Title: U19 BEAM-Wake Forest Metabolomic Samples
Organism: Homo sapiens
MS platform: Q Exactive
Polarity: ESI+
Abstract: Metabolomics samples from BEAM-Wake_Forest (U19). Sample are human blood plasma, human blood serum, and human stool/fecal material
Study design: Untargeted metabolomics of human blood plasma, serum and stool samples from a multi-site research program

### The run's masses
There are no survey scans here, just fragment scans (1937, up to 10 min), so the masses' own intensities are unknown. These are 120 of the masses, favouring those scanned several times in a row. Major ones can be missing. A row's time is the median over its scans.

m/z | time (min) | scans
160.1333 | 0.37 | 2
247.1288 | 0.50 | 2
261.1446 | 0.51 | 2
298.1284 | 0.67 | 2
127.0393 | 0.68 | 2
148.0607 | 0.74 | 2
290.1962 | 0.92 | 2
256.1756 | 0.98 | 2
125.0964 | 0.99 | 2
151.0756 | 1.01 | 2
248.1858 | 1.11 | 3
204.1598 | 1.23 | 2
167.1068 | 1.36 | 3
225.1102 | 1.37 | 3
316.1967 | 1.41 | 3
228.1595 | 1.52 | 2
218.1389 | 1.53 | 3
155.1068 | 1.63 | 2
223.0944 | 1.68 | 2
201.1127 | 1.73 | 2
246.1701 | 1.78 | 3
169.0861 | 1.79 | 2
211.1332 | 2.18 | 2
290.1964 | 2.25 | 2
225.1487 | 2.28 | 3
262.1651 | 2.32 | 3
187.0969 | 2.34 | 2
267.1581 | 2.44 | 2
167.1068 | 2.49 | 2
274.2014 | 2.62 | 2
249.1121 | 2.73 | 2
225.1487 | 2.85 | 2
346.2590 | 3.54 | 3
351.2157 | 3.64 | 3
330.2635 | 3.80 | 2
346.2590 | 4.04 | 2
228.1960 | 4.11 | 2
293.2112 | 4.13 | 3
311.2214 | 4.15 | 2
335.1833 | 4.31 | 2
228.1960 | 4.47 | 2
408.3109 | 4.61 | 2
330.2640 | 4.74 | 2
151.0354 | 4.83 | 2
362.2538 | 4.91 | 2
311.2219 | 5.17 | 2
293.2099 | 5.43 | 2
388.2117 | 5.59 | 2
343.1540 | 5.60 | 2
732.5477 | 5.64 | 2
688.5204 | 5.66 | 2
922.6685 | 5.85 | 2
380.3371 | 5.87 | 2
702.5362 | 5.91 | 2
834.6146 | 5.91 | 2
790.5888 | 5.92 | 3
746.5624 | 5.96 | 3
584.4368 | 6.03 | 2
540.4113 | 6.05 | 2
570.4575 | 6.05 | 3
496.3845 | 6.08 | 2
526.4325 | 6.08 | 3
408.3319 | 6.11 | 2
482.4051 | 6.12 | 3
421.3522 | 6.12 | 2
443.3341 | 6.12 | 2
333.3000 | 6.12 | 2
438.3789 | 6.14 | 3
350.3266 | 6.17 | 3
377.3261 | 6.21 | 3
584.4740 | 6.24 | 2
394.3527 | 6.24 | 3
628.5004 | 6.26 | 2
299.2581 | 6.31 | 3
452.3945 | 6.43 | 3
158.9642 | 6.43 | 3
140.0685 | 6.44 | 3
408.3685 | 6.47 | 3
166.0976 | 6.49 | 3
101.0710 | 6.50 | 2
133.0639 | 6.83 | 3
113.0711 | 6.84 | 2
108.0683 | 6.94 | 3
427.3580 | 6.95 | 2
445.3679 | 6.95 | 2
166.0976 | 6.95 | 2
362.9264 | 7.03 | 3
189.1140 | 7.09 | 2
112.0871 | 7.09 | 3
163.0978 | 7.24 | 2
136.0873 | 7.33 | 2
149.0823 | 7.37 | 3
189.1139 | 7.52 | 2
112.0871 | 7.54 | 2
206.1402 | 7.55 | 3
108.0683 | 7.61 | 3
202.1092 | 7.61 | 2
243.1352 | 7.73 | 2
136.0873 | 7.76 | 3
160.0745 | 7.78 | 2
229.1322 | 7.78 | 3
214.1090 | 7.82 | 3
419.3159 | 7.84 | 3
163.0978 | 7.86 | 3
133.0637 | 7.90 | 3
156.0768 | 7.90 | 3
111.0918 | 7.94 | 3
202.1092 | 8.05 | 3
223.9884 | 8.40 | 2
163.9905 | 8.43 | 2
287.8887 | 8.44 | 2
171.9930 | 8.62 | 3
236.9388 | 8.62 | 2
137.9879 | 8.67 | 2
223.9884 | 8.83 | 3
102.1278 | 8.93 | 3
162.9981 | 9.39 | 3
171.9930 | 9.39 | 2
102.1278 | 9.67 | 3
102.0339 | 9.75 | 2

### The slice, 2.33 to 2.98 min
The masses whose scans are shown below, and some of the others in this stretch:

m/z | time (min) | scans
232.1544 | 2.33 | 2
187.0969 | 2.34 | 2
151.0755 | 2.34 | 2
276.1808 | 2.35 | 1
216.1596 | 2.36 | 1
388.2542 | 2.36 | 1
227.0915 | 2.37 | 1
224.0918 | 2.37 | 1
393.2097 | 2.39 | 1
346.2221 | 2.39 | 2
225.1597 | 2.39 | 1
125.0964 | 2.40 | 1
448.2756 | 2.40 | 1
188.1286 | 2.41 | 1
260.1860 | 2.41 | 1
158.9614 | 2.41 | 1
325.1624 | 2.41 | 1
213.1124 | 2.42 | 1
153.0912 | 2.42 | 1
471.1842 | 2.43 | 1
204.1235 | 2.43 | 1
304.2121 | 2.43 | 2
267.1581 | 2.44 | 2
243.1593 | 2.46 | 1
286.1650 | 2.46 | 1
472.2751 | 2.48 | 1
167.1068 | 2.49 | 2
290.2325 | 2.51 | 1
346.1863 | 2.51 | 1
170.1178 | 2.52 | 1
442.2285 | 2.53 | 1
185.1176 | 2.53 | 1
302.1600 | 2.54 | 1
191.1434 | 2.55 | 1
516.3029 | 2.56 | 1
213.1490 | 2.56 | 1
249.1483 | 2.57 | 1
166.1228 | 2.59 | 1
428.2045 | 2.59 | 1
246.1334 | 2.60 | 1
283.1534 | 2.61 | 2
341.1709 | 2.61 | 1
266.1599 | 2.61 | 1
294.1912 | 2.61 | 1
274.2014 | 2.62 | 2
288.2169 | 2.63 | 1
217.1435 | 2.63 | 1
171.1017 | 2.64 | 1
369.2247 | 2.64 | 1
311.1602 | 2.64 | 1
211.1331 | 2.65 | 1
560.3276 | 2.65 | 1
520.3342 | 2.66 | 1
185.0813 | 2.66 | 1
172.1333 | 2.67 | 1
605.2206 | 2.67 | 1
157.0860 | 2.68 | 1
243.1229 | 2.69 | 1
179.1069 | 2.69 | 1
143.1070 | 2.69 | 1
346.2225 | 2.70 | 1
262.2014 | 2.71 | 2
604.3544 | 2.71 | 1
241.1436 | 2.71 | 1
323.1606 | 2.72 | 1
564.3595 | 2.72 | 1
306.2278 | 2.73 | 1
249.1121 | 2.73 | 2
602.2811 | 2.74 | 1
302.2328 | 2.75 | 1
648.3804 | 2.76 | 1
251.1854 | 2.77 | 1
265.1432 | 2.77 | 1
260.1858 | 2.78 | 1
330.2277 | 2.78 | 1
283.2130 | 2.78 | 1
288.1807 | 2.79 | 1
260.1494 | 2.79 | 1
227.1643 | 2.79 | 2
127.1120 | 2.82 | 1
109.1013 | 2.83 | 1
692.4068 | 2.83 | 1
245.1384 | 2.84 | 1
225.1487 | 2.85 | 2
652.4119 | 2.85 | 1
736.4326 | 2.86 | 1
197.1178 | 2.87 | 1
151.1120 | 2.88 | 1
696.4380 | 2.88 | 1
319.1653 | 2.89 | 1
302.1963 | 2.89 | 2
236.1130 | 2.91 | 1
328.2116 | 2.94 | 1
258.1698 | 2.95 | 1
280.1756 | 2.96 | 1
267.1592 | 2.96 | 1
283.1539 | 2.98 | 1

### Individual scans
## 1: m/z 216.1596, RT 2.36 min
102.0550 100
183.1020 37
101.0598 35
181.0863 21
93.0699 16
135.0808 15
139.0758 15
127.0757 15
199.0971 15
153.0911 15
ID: Ion C11H22NO3+, likely [M+H]+ of C11H21NO3; structure open.
Assigned peaks:
- 93.0699 C7H9+
- 101.0598 C5H9O2+
- 102.0550 C4H8NO2+
- 127.0757 C7H11O2+ loss of C4H11NO
- 135.0808 C9H11O+
- 139.0758 C8H11O2+
- 153.0911 C9H13O2+

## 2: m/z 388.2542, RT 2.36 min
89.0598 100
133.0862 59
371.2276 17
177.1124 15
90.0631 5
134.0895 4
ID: [M+NH4]+ of C16H34O9, probably Octaethylene glycol, OCCOCCOCCOCCOCCOCCOCCOCCO. Likely class: Organooxygen compounds.
Structure candidates for C16H34O9 [M+NH4]+, most likely first:
- 0.75 Octaethylene glycol, OCCOCCOCCOCCOCCOCCOCCOCCO
- 0.25 not listed
Assigned peaks:
- 89.0598 C4H9O2+ from *CCOCCO
- 133.0862 C6H13O3+ from *CCOCCOCCO
- 177.1124 C8H17O4+ from *CCOCCOCCOCCO
- 371.2276 C16H35O9+ loss of NH3

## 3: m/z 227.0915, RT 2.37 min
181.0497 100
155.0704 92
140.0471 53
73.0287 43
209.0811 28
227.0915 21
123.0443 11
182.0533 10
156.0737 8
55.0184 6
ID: [M+H]+ of C11H14O5, probably COc1cc(C(=O)CCO)cc(OC)c1O. Likely class: Organooxygen compounds.
Structure candidates for C11H14O5 [M+H]+, most likely first:
- 0.73 COc1cc(C(=O)CCO)cc(OC)c1O
- 0.27 not listed
Assigned peaks:
- 55.0184 C3H3O+
- 73.0287 C3H5O2+
- 123.0443 C7H7O2+
- 140.0471 C7H8O3+•
- 155.0704 C8H11O3+ from *c1cc(OC)c(O)c(OC)c1
- 181.0497 C9H9O4+ loss of C2H6O
- 209.0811 C11H13O4+ loss of H2O
- 227.0915 C11H15O5+ (precursor)

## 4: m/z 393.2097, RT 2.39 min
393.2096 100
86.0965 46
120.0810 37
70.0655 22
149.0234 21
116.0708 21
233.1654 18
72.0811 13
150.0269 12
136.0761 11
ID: Comes out with scan 2, and the two masses fit one molecule, C16H34O9, as [M+NH4]+ there and [M+Na]+ here. Going by this scan only: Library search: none. Formula: undetermined. Fragments with one fitting formula: 136.0761 C8H10NO+, 120.0810 C8H10N+, 116.0708 C5H10NO2+, 86.0965 C5H12N+, 72.0811 C4H10N+, 70.0655 C4H8N+. Often a marker: 136.0761 (tyrosine immonium), 120.0810 (phenylalanine immonium), 86.0965 (leucine or isoleucine immonium); isomers are possible.

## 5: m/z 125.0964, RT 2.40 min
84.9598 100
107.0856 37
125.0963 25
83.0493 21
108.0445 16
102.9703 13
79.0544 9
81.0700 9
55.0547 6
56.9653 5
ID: Ion C8H13O+, likely [M+H]+ of C8H12O; structure open. Much of the strong signal is not assigned to this ion.

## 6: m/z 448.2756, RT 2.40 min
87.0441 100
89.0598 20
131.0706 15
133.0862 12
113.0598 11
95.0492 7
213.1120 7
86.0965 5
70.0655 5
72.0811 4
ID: Ion formula probably C18H42NO11+.
Assigned peaks:
- 87.0441 C4H7O2+
- 89.0598 C4H9O2+
- 95.0492 C6H7O+
- 113.0598 C6H9O2+
- 131.0706 C6H11O3+
- 133.0862 C6H13O3+
- 213.1120 C11H17O4+

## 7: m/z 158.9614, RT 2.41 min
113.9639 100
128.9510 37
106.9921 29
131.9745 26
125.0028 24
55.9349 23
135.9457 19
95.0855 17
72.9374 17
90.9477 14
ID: Reads as salt cluster ion.

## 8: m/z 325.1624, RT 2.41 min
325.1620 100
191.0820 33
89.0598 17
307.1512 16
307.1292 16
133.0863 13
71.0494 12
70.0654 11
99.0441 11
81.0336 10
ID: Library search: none. Formula: undetermined. Precursor loses H2O to 307.1512. Fragments with one fitting formula: 133.0863 C6H13O3+, 99.0441 C5H7O2+, 89.0598 C4H9O2+, 81.0336 C5H5O+, 71.0494 C4H7O+, 70.0654 C4H8N+. Often a marker: 133.0863 (polyethylene glycol unit), 89.0598 (polyethylene glycol unit), 70.0654 (proline immonium); isomers are possible.

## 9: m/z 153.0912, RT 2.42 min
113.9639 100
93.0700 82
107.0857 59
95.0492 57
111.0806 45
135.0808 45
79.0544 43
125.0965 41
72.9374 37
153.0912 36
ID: Composition C9H13O2+; not identified further.
Assigned peaks:
- 79.0544 C6H7+ loss of C3H6O2
- 93.0700 C7H9+ loss of C2H4O2
- 95.0492 C6H7O+ loss of C3H6O
- 107.0857 C8H11+ loss of CH2O2
- 111.0806 C7H11O+ loss of C2H2O
- 125.0965 C8H13O+ loss of CO
- 135.0808 C9H11O+ loss of H2O
- 153.0912 C9H13O2+ (precursor)

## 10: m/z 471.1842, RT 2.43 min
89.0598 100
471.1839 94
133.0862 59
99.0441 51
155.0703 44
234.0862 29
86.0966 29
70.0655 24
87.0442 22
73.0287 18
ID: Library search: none. Formula: undetermined. Fragments with one fitting formula: 155.0703 C8H11O3+, 133.0862 C6H13O3+, 99.0441 C5H7O2+, 89.0598 C4H9O2+, 87.0442 C4H7O2+, 86.0966 C5H12N+, 73.0287 C3H5O2+, 70.0655 C4H8N+. Often a marker: 133.0862 (polyethylene glycol unit), 89.0598 (polyethylene glycol unit), 86.0966 (leucine or isoleucine immonium); isomers are possible.

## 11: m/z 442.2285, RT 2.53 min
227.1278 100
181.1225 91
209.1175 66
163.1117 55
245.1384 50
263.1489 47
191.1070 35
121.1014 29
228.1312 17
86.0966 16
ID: Ion C18H36NO11+, likely [M+NH4]+ of C18H32O11; structure open.
Assigned peaks:
- 121.1014 C9H13+
- 163.1117 C11H15O+
- 181.1225 C11H17O2+
- 191.1070 C12H15O2+
- 209.1175 C12H17O3+
- 227.1278 C12H19O4+
- 245.1384 C12H21O5+
- 263.1489 C12H23O6+

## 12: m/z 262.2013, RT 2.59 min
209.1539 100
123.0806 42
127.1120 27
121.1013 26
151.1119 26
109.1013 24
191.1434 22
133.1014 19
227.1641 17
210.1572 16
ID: Ion C13H28NO4+, likely [M+NH4]+ of C13H24O4; structure open.
Assigned peaks:
- 109.1013 C8H13+
- 121.1013 C9H13+
- 123.0806 C8H11O+
- 127.1120 C8H15O+
- 133.1014 C10H13+
- 151.1119 C10H15O+
- 191.1434 C13H19O+
- 209.1539 C13H21O2+ loss of 2 H2O + NH3
- 227.1641 C13H23O3+ loss of H2O + NH3

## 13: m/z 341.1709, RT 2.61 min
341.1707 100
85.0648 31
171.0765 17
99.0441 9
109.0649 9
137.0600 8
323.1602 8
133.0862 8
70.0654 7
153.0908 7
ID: Ion C16H25N2O6+, likely [M+H]+ of C16H24N2O6; structure open.
Structure candidates for C16H24N2O6 [M+H]+, most likely first:
- 0.18 Miridesap, O=C(O)C1CCCN1C(=O)CCCCC(=O)N1CCCC1C(=O)O
- 0.82 not listed
Assigned peaks:
- 70.0654 C4H8N+
- 85.0648 C5H9O+
- 99.0441 C5H7O2+
- 109.0649 C7H9O+
- 133.0862 C6H13O3+
- 137.0600 C8H9O2+
- 153.0908 C9H13O2+
- 171.0765 C7H11N2O3+
- 323.1602 C16H23N2O5+ loss of H2O
- 341.1707 C16H25N2O6+ (precursor)

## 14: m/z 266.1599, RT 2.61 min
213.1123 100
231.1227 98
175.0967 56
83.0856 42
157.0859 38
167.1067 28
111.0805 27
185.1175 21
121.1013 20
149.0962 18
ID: A weak lead: MG 8:1;O2, C11H20O6, [M+NH4]+.
Assigned peaks:
- 83.0856 C6H11+
- 111.0805 C7H11O+
- 121.1013 C9H13+
- 149.0962 C10H13O+
- 157.0859 C8H13O3+
- 167.1067 C10H15O2+
- 175.0967 C8H15O4+ loss of C3H9NO2
- 185.1175 C10H17O3+
- 213.1123 C11H17O4+ loss of 2 H2O + NH3
- 231.1227 C11H19O5+ loss of H2O + NH3

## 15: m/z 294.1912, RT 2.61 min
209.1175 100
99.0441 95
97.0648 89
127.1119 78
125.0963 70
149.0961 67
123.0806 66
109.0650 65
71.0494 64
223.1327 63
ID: Composition C13H28NO6+; not identified further.
Assigned peaks:
- 71.0494 C4H7O+
- 97.0648 C6H9O+
- 99.0441 C5H7O2+
- 109.0650 C7H9O+
- 123.0806 C8H11O+
- 125.0963 C8H13O+
- 127.1119 C8H15O+
- 149.0961 C10H13O+
- 209.1175 C12H17O3+
- 223.1327 C13H19O3+

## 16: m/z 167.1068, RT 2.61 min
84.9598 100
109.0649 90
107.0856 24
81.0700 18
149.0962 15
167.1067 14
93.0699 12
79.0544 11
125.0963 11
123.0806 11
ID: Composition C10H15O2+; not identified further.
Assigned peaks:
- 79.0544 C6H7+ loss of C4H8O2
- 81.0700 C6H9+ loss of C4H6O2
- 93.0699 C7H9+ loss of C3H6O2
- 107.0856 C8H11+ loss of C2H4O2
- 109.0649 C7H9O+ loss of C3H6O
- 123.0806 C8H11O+ loss of C2H4O
- 125.0963 C8H13O+ loss of C2H2O
- 149.0962 C10H13O+ loss of H2O
- 167.1067 C10H15O2+ (precursor)

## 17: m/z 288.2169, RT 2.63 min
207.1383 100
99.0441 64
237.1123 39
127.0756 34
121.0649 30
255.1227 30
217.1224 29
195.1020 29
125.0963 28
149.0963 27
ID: Ion C15H30NO4+, likely [M+NH4]+ of C15H26O4; structure open. This scan alone may not settle the call.
Assigned peaks:
- 99.0441 C5H7O2+
- 121.0649 C8H9O+
- 125.0963 C8H13O+
- 127.0756 C7H11O2+
- 149.0963 C10H13O+
- 207.1383 C13H19O2+

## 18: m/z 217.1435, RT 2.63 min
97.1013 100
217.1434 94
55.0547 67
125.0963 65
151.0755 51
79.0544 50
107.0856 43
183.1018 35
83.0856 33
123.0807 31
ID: A weak lead: MG 8:1, C11H20O4, [M+H]+.
Assigned peaks:
- 55.0547 C4H7+
- 79.0544 C6H7+
- 83.0856 C6H11+
- 97.1013 C7H13+
- 107.0856 C8H11+
- 123.0807 C8H11O+
- 125.0963 C8H13O+ loss of C3H8O3
- 151.0755 C9H11O2+
- 183.1018 C10H15O3+
- 217.1434 C11H21O4+ (precursor)

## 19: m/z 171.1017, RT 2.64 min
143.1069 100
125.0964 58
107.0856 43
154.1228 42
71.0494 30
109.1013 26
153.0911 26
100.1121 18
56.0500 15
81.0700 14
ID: Ion C9H15O3+, likely [M+H]+ of C9H14O3; structure open.
Assigned peaks:
- 71.0494 C4H7O+
- 81.0700 C6H9+ loss of C3H6O3
- 107.0856 C8H11+ loss of CH2O2 + H2O
- 109.1013 C8H13+ loss of CH2O3
- 125.0964 C8H13O+ loss of CH2O2
- 143.1069 C8H15O2+ loss of CO
- 153.0911 C9H13O2+ loss of H2O

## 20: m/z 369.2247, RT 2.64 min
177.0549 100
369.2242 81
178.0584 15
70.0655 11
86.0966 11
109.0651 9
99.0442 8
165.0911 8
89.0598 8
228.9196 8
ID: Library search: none. Formula: undetermined. Fragments with one fitting formula: 109.0651 C7H9O+, 99.0442 C5H7O2+, 89.0598 C4H9O2+, 86.0966 C5H12N+, 70.0655 C4H8N+.

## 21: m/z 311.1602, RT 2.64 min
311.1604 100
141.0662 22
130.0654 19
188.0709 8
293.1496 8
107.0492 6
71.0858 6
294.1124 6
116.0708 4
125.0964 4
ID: Ion formula probably C15H23N2O5+. This spectrum alone may not be enough to confirm it.
Assigned peaks:
- 71.0858 C5H11+
- 107.0492 C7H7O+
- 116.0708 C5H10NO2+
- 125.0964 C8H13O+
- 130.0654 C9H8N+
- 141.0662 C6H9N2O2+
- 293.1496 C15H21N2O4+ loss of H2O
- 311.1604 C15H23N2O5+ (precursor)

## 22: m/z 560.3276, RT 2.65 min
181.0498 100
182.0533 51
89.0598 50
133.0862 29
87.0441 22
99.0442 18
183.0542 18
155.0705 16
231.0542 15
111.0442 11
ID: Ion C24H50NO13+, likely [M+NH4]+ of C24H46O13; structure open.
Assigned peaks:
- 87.0441 C4H7O2+
- 89.0598 C4H9O2+
- 99.0442 C5H7O2+
- 111.0442 C6H7O2+
- 133.0862 C6H13O3+
- 155.0705 C8H11O3+
- 181.0498 C9H9O4+

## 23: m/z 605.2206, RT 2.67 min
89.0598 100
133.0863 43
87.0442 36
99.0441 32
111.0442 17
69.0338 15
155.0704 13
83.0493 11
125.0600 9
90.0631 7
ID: Tentatively Lyoniresinol 9'-glucoside, COc1cc(C2c3c(cc(OC)c(O)c3OC)CC(CO)C2COC2OC(CO)C(O)C(O)C2O)cc(OC)c1O or a related isomer (C28H38O13, [M+Na]+). Likely class: Lignan glycosides. This ion alone may not settle the call.
Assigned peaks:
- 69.0338 C4H5O+
- 83.0493 C5H7O+
- 87.0442 C4H7O2+
- 89.0598 C4H9O2+
- 99.0441 C5H7O2+
- 111.0442 C6H7O2+
- 125.0600 C7H9O2+
- 133.0863 C6H13O3+
- 155.0704 C8H11O3+

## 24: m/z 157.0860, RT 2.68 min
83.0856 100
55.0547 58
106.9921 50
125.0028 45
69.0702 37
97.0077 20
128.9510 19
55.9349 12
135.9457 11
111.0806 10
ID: Ion C8H13O3+, likely [M+H]+ of C8H12O3; structure open.
Structure candidates, most likely first:
- 0.19 Suberic acid, O=C(O)CCCCCCC(=O)O as [M+H-H2O]+
- 0.06 4,4-dimethyloxepane-2,7-dione, CC1(C)CCC(=O)OC(=O)C1 as [M+H]+
- 0.05 3-ethyl-3-methyloxane-2,6-dione, CCC1(C)CCC(=O)OC1=O as [M+H]+
- 0.04 3,3-dimethyloxepane-2,7-dione, CC1(C)CCCC(=O)OC1=O as [M+H]+
- 0.04 oxonane-2,9-dione, O=C1CCCCCCC(=O)O1 as [M+H]+
- 0.62 not listed
Assigned peaks:
- 55.0547 C4H7+
- 69.0702 C5H9+ loss of C3H4O3
- 83.0856 C6H11+ loss of C2H2O3
- 111.0806 C7H11O+ loss of CH2O2

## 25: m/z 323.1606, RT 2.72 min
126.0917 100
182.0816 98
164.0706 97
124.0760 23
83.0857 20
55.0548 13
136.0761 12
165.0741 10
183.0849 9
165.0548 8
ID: Ion formula probably C16H23N2O5+. This ion alone may not settle the call.
Assigned peaks:
- 55.0548 C4H7+
- 83.0857 C6H11+
- 124.0760 C7H10NO+
- 126.0917 C7H12NO+
- 136.0761 C8H10NO+
- 164.0706 C9H10NO2+
- 165.0548 C9H9O3+
- 182.0816 C9H12NO3+

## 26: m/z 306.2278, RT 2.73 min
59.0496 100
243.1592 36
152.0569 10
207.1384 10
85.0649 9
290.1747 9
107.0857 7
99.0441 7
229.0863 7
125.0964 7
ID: Ion C15H32NO5+, likely [M+NH4]+ of C15H28O5; structure open.
Assigned peaks:
- 59.0496 C3H7O+
- 85.0649 C5H9O+
- 99.0441 C5H7O2+
- 107.0857 C8H11+
- 125.0964 C8H13O+
- 207.1384 C13H19O2+
- 243.1592 C13H23O4+

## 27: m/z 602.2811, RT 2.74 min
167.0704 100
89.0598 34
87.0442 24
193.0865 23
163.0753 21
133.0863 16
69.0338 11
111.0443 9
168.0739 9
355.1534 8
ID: Ion C28H44NO13+, likely [M+NH4]+ of C28H40O13; structure open. Likely class: Lignan glycosides.
Structure candidates for C28H40O13 [M+NH4]+, most likely first:
- 0.22 COc1cc(CC(CO)C(COC2OC(CO)C(O)C(O)C2O)Cc2cc(OC)c(O)c(OC)c2)cc(OC)c1O
- 0.04 COCC(Cc1cc(OC)c(O)c(OC)c1)C(COC1OC(CO)C(O)C(O)C1O)Cc1cc(O)c(O)c(OC)c1
- 0.03 COc1cc(CC(CO)C(CO)Cc2cc(OC)c(OC3OC(CO)C(O)C(O)C3O)c(OC)c2)cc(OC)c1O
- 0.71 not listed
Assigned peaks:
- 69.0338 C4H5O+
- 87.0442 C4H7O2+
- 89.0598 C4H9O2+
- 111.0443 C6H7O2+
- 133.0863 C6H13O3+
- 163.0753 C10H11O2+
- 167.0704 C9H11O3+
- 193.0865 C11H13O3+

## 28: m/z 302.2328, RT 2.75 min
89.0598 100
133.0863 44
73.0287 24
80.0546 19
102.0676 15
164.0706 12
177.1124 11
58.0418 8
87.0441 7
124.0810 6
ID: Ion formula probably C16H32NO4+.
Assigned peaks:
- 73.0287 C3H5O2+
- 87.0441 C4H7O2+

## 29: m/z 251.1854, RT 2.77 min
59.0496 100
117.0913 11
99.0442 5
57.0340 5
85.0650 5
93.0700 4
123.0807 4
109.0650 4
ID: Ion C12H27O5+, likely [M+H]+ of C12H26O5; structure open. Likely class: Organooxygen compounds.
Structure candidates for C12H26O5 [M+H]+, most likely first:
- 0.48 Tetrapropylene glycol, CC(O)COC(C)COC(C)COC(C)CO
- 0.05 CC(O)COCC(C)OC(C)COCC(C)O
- 0.04 1-[2-[2-(2-hydroxypropoxy)propoxy]propoxy]propan-2-ol, CC(O)COCC(C)OCC(C)OCC(C)O
- 0.04 CC(O)COC(C)COCC(C)OCC(C)O
- 0.39 not listed
Assigned peaks:
- 57.0340 C3H5O+
- 59.0496 C3H7O+
- 85.0650 C5H9O+
- 93.0700 C7H9+
- 99.0442 C5H7O2+
- 109.0650 C7H9O+
- 117.0913 C6H13O2+
- 123.0807 C8H11O+

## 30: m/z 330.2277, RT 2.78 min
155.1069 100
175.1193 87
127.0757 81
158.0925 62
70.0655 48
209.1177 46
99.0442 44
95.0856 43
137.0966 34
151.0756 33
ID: Ion formula probably C17H32NO5+. This scan alone may not settle the call.
Assigned peaks:
- 95.0856 C7H11+
- 99.0442 C5H7O2+
- 127.0757 C7H11O2+
- 137.0966 C9H13O+
- 151.0756 C9H11O2+
- 155.1069 C9H15O2+

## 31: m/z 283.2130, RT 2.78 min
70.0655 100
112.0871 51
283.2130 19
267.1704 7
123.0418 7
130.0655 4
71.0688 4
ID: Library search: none. Ranked ion formulas (unconfirmed): C14H27N4O2+ 0.22. Fragments with one fitting formula: 112.0871 C5H10N3+, 70.0655 C4H8N+. Often a marker: 70.0655 (proline immonium); isomers are possible.

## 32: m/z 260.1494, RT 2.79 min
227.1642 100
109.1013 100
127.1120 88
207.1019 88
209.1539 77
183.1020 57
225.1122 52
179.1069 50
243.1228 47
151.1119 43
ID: Ion C12H22NO5+, likely [M+NH4]+ of C12H18O5; structure open.
Assigned peaks:
- 109.1013 C8H13+
- 127.1120 C8H15O+
- 151.1119 C10H15O+
- 179.1069 C11H15O2+
- 183.1020 C10H15O3+ loss of C2H7NO2
- 207.1019 C12H15O3+ loss of 2 H2O + NH3
- 225.1122 C12H17O4+ loss of H2O + NH3
- 243.1228 C12H19O5+ loss of NH3

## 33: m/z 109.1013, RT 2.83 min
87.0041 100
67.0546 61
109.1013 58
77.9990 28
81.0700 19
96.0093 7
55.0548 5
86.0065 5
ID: Composition C8H13+; not identified further. This scan alone may not settle the call.

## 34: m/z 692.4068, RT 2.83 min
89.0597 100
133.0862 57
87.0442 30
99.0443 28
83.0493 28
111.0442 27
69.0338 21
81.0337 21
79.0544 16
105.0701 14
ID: Ion C30H62NO16+, likely [M+NH4]+ of C30H58O16; structure open.
Structure candidates for C30H58O16 [M+NH4]+, most likely first:
- 0.13 OCCOCCOCCOCCOCCOCCOC1COC2C(OCCOCCOCCOCCOCCOCCO)COC12 (in silico)
- 0.05 O=C(O)CCCCC(=O)OCCOCCOCCOCCOCCOCCOCCOCCOCCOCCOCCOCCO
- 0.03 O=C(CCCCC(=O)OCCOCCOCCOCCOCCOCCO)OCCOCCOCCOCCOCCOCCO (in silico)
- 0.79 not listed
Assigned peaks:
- 69.0338 C4H5O+
- 79.0544 C6H7+
- 81.0337 C5H5O+
- 83.0493 C5H7O+
- 87.0442 C4H7O2+
- 89.0597 C4H9O2+
- 99.0443 C5H7O2+
- 105.0701 C8H9+
- 111.0442 C6H7O2+
- 133.0862 C6H13O3+

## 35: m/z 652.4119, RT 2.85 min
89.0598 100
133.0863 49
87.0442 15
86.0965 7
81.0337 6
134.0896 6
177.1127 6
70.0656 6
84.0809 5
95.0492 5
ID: [M+NH4]+ of C28H58O15, probably HO-PEG14-OH, OCCOCCOCCOCCOCCOCCOCCOCCOCCOCCOCCOCCOCCOCCO. Likely class: Organooxygen compounds.
Structure candidates for C28H58O15 [M+NH4]+, most likely first:
- 0.82 HO-PEG14-OH, OCCOCCOCCOCCOCCOCCOCCOCCOCCOCCOCCOCCOCCOCCO
- 0.18 not listed
Assigned peaks:
- 81.0337 C5H5O+
- 87.0442 C4H7O2+
- 89.0598 C4H9O2+ from *CCOCCO
- 95.0492 C6H7O+
- 133.0863 C6H13O3+ from *CCOCCOCCO
- 177.1127 C8H17O4+ from *CCOCCOCCOCCO

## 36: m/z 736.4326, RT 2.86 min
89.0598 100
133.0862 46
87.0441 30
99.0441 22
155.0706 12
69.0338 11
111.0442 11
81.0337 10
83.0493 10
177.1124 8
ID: Ion C32H66NO17+, likely [M+NH4]+ of C32H62O17; structure open.
Structure candidates for C32H62O17 [M+NH4]+, most likely first:
- 0.12 OCCOCCOCCOCCOCCOCCOCCOC1COC2C(OCCOCCOCCOCCOCCOCCO)COC12 (in silico)
- 0.88 not listed
Assigned peaks:
- 69.0338 C4H5O+
- 81.0337 C5H5O+
- 83.0493 C5H7O+
- 87.0441 C4H7O2+
- 89.0598 C4H9O2+
- 99.0441 C5H7O2+
- 111.0442 C6H7O2+
- 133.0862 C6H13O3+
- 155.0706 C8H11O3+
- 177.1124 C8H17O4+

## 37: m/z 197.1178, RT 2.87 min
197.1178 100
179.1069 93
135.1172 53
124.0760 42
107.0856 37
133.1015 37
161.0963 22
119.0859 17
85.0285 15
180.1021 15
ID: Likely Loliolide, CC1(C)CC(O)CC2(C)OC(=O)C=C12 or a close isomer (C11H16O3, [M+H]+).
Structure candidates for C11H16O3 [M+H]+, most likely first:
- 0.49 Loliolide, CC1(C)CC(O)CC2(C)OC(=O)C=C12
- 0.05 CCC=CC1=C(CC(C)O)C(=O)OC1 (in silico)
- 0.04 CC(C)(O)C1C2CC3OC(=O)C1C3C2
- 0.42 not listed
Assigned peaks:
- 85.0285 C4H5O2+
- 107.0856 C8H11+ loss of C3H6O3
- 119.0859 C9H11+ loss of C2H6O3
- 133.1015 C10H13+ loss of CH2O2 + H2O
- 135.1172 C10H15+ loss of CH2O3
- 161.0963 C11H13O+ loss of 2 H2O
- 179.1069 C11H15O2+ loss of H2O
- 197.1178 C11H17O3+ (precursor)

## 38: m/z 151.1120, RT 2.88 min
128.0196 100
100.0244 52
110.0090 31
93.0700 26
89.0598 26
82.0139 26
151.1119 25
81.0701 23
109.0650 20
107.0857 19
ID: Composition C10H15O+; not identified further. Much of the strong signal is not assigned to this ion.

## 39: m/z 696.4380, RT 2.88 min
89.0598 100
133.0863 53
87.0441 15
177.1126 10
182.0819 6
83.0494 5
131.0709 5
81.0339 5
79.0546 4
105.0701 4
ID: [M+NH4]+ of C30H62O16, probably HO-PEG15-OH, OCCOCCOCCOCCOCCOCCOCCOCCOCCOCCOCCOCCOCCOCCOCCO. Likely class: Organooxygen compounds.
Structure candidates for C30H62O16 [M+NH4]+, most likely first:
- 0.86 HO-PEG15-OH, OCCOCCOCCOCCOCCOCCOCCOCCOCCOCCOCCOCCOCCOCCOCCO
- 0.14 not listed
Assigned peaks:
- 79.0546 C6H7+
- 81.0339 C5H5O+
- 83.0494 C5H7O+
- 87.0441 C4H7O2+
- 89.0598 C4H9O2+ from *CCOCCO
- 105.0701 C8H9+
- 131.0709 C6H11O3+
- 133.0863 C6H13O3+ from *CCOCCOCCO
- 177.1126 C8H17O4+ from *CCOCCOCCOCCO
- 182.0819 C9H12NO3+

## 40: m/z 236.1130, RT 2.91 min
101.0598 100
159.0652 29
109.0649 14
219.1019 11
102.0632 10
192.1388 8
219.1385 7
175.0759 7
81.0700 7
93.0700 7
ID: Ion C9H18NO6+, likely [M+NH4]+ of C9H14O6; structure open.
Structure candidates for C9H14O6 [M+NH4]+, most likely first:
- 0.13 1,1-diacetyloxypropan-2-yl acetate, CC(=O)OC(C)C(OC(C)=O)OC(C)=O
- 0.04 triacetin, CC(=O)OCC(COC(C)=O)OC(C)=O
- 0.03 1-acetyloxypropan-2-yl 2-acetyloxyacetate, CC(=O)OCC(=O)OC(C)COC(C)=O
- 0.80 not listed
Assigned peaks:
- 81.0700 C6H9+
- 93.0700 C7H9+
- 101.0598 C5H9O2+
- 109.0649 C7H9O+
- 159.0652 C7H11O4+ loss of C2H7NO2

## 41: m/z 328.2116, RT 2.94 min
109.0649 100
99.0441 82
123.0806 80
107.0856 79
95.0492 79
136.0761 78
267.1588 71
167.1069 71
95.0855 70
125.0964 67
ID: Ion formula probably C17H30NO5+. This scan alone may not settle the call.
Assigned peaks:
- 95.0492 C6H7O+
- 95.0855 C7H11+
- 99.0441 C5H7O2+
- 107.0856 C8H11+
- 109.0649 C7H9O+
- 123.0806 C8H11O+
- 125.0964 C8H13O+
- 136.0761 C8H10NO+
- 167.1069 C10H15O2+
- 267.1588 C15H23O4+ loss of C2H7NO

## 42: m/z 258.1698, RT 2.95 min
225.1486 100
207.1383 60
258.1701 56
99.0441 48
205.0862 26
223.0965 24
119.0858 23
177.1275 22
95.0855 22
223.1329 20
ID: Ion formula probably C13H24NO4+.
Assigned peaks:
- 95.0855 C7H11+
- 99.0441 C5H7O2+
- 119.0858 C9H11+
- 177.1275 C12H17O+
- 223.1329 C13H19O3+ loss of H2O + NH3
- 258.1701 C13H24NO4+ (precursor)

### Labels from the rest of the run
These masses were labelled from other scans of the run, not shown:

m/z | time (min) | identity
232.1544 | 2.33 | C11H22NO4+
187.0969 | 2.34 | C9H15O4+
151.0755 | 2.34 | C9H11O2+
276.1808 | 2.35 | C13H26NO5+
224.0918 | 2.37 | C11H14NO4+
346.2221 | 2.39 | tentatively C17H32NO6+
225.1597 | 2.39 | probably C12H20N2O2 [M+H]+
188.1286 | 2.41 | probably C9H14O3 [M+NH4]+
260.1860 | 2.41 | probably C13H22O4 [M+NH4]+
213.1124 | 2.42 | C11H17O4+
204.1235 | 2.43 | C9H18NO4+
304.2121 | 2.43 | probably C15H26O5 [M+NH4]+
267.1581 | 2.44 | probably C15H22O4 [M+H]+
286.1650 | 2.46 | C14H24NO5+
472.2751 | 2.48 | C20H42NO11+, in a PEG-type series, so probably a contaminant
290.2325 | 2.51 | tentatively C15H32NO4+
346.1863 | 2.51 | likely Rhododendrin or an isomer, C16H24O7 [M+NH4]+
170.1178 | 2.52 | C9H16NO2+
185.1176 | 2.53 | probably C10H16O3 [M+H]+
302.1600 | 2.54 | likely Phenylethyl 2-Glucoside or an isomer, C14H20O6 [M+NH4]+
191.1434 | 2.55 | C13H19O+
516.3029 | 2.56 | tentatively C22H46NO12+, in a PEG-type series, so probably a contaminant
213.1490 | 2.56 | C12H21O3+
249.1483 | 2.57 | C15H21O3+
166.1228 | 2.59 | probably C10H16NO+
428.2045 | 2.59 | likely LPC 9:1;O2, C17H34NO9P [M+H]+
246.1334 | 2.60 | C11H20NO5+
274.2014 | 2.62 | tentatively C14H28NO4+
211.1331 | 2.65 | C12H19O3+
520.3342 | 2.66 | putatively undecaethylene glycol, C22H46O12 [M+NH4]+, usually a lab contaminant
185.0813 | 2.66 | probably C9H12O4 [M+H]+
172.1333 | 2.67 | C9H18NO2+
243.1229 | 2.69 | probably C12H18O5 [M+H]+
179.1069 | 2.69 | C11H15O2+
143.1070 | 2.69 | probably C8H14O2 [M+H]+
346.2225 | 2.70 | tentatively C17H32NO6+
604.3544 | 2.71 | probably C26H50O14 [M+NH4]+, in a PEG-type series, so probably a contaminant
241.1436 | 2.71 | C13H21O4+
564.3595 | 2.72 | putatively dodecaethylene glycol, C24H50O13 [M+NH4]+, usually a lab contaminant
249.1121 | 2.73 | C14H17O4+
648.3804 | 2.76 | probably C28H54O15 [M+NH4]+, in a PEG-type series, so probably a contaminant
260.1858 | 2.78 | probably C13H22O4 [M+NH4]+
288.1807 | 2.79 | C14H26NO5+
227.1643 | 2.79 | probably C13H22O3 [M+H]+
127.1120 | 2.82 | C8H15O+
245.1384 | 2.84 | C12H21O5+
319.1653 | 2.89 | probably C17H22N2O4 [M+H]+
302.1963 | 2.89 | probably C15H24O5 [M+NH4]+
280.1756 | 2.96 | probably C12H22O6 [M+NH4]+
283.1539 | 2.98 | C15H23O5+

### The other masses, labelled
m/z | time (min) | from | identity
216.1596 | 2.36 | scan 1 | probably C11H21NO3 [M+H]+
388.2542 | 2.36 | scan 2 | likely Octaethylene glycol, C16H34O9 [M+NH4]+, usually a lab contaminant
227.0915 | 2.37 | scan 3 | likely COc1cc(C(=O)CCO)cc(OC)c1O, C11H14O5 [M+H]+
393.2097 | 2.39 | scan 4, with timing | probably [M+Na]+ of the molecule that gives 388.2542 (likely Octaethylene glycol), usually a lab contaminant
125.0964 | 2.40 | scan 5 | probably C8H12O [M+H]+ (the spectrum may be mixed)
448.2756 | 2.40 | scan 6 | tentatively C18H42NO11+
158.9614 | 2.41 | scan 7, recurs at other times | probably a salt cluster ion (perhaps background, or a peak's tail)
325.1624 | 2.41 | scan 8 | no label
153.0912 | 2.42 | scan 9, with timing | probably [M+H-H2O]+ of the molecule that gives 188.1286 (C9H14O3)
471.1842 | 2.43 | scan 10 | no label
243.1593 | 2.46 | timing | probably [M+H]+ of the molecule that gives 260.1860 (C13H22O4)
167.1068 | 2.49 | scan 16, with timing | probably [M+H-H2O]+ of the molecule that gives 185.1176 (C10H16O3)
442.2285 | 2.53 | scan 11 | probably C18H32O11 [M+NH4]+
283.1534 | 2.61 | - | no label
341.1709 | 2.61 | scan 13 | probably C16H24N2O6 [M+H]+
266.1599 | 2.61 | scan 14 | tentatively MG 8:1;O2, C11H20O6 [M+NH4]+
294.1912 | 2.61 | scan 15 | C13H28NO6+
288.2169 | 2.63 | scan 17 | probably C15H26O4 [M+NH4]+
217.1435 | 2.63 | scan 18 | tentatively MG 8:1, C11H20O4 [M+H]+
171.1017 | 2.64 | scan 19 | probably C9H14O3 [M+H]+
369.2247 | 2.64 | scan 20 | no label
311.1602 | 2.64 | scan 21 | tentatively C15H23N2O5+
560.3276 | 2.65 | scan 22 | probably C24H46O13 [M+NH4]+, in a PEG-type series, so probably a contaminant
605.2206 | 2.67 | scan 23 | tentatively Lyoniresinol 9'-glucoside or an isomer, C28H38O13 [M+Na]+
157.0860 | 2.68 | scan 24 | probably C8H12O3 [M+H]+
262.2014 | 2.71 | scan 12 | probably C13H24O4 [M+NH4]+
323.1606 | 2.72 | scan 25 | tentatively C16H23N2O5+
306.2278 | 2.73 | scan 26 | probably C15H28O5 [M+NH4]+
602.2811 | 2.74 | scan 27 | probably C28H40O13 [M+NH4]+
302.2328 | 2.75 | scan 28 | tentatively C16H32NO4+
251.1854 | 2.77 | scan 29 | probably C12H26O5 [M+H]+
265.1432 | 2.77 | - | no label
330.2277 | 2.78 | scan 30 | tentatively C17H32NO5+
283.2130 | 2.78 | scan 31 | no label
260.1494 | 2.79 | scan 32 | probably C12H18O5 [M+NH4]+
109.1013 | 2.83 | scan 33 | probably C8H13+
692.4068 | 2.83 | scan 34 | probably C30H58O16 [M+NH4]+, in a PEG-type series, so probably a contaminant
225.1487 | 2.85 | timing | probably [M+H-H2O]+ of the molecule that gives 260.1858 (C13H22O4)
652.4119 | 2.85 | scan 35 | likely HO-PEG14-OH, C28H58O15 [M+NH4]+, usually a lab contaminant
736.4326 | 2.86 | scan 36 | probably C32H62O17 [M+NH4]+, in a PEG-type series, so probably a contaminant
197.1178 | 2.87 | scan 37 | likely Loliolide or an isomer, C11H16O3 [M+H]+
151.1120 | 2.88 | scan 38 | probably C10H15O+ (the spectrum may be mixed)
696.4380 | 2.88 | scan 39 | likely HO-PEG15-OH, C30H62O16 [M+NH4]+, usually a lab contaminant
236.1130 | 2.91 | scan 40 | probably C9H14O6 [M+NH4]+
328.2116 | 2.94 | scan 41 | tentatively C17H30NO5+
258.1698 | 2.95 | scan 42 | tentatively C13H24NO4+
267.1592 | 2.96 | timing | probably [M+H-H2O]+ of the molecule that gives 302.1963 (C15H24O5)

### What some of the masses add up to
- At 2.36 min, 2 masses probably come from one molecule, likely Octaethylene glycol (C16H34O9), usually a lab contaminant: 388.2542 [M+NH4]+ and 393.2097 [M+Na]+.
- At 2.41 min, 2 masses probably come from one molecule, C9H14O3: 188.1286 [M+NH4]+ and 153.0912 [M+H-H2O]+.
- At 2.41 min, 2 masses probably come from one molecule, C13H22O4: 260.1860 [M+NH4]+ and 243.1593 [M+H]+.
- At 2.53 min, 2 masses probably come from one molecule, C10H16O3: 185.1176 [M+H]+ and 167.1068 [M+H-H2O]+.
- At 2.78 min, 2 masses probably come from one molecule, C13H22O4: 260.1858 [M+NH4]+ and 225.1487 [M+H-H2O]+.
- At 2.89 min, 2 masses probably come from one molecule, C15H24O5: 302.1963 [M+NH4]+ and 267.1592 [M+H-H2O]+.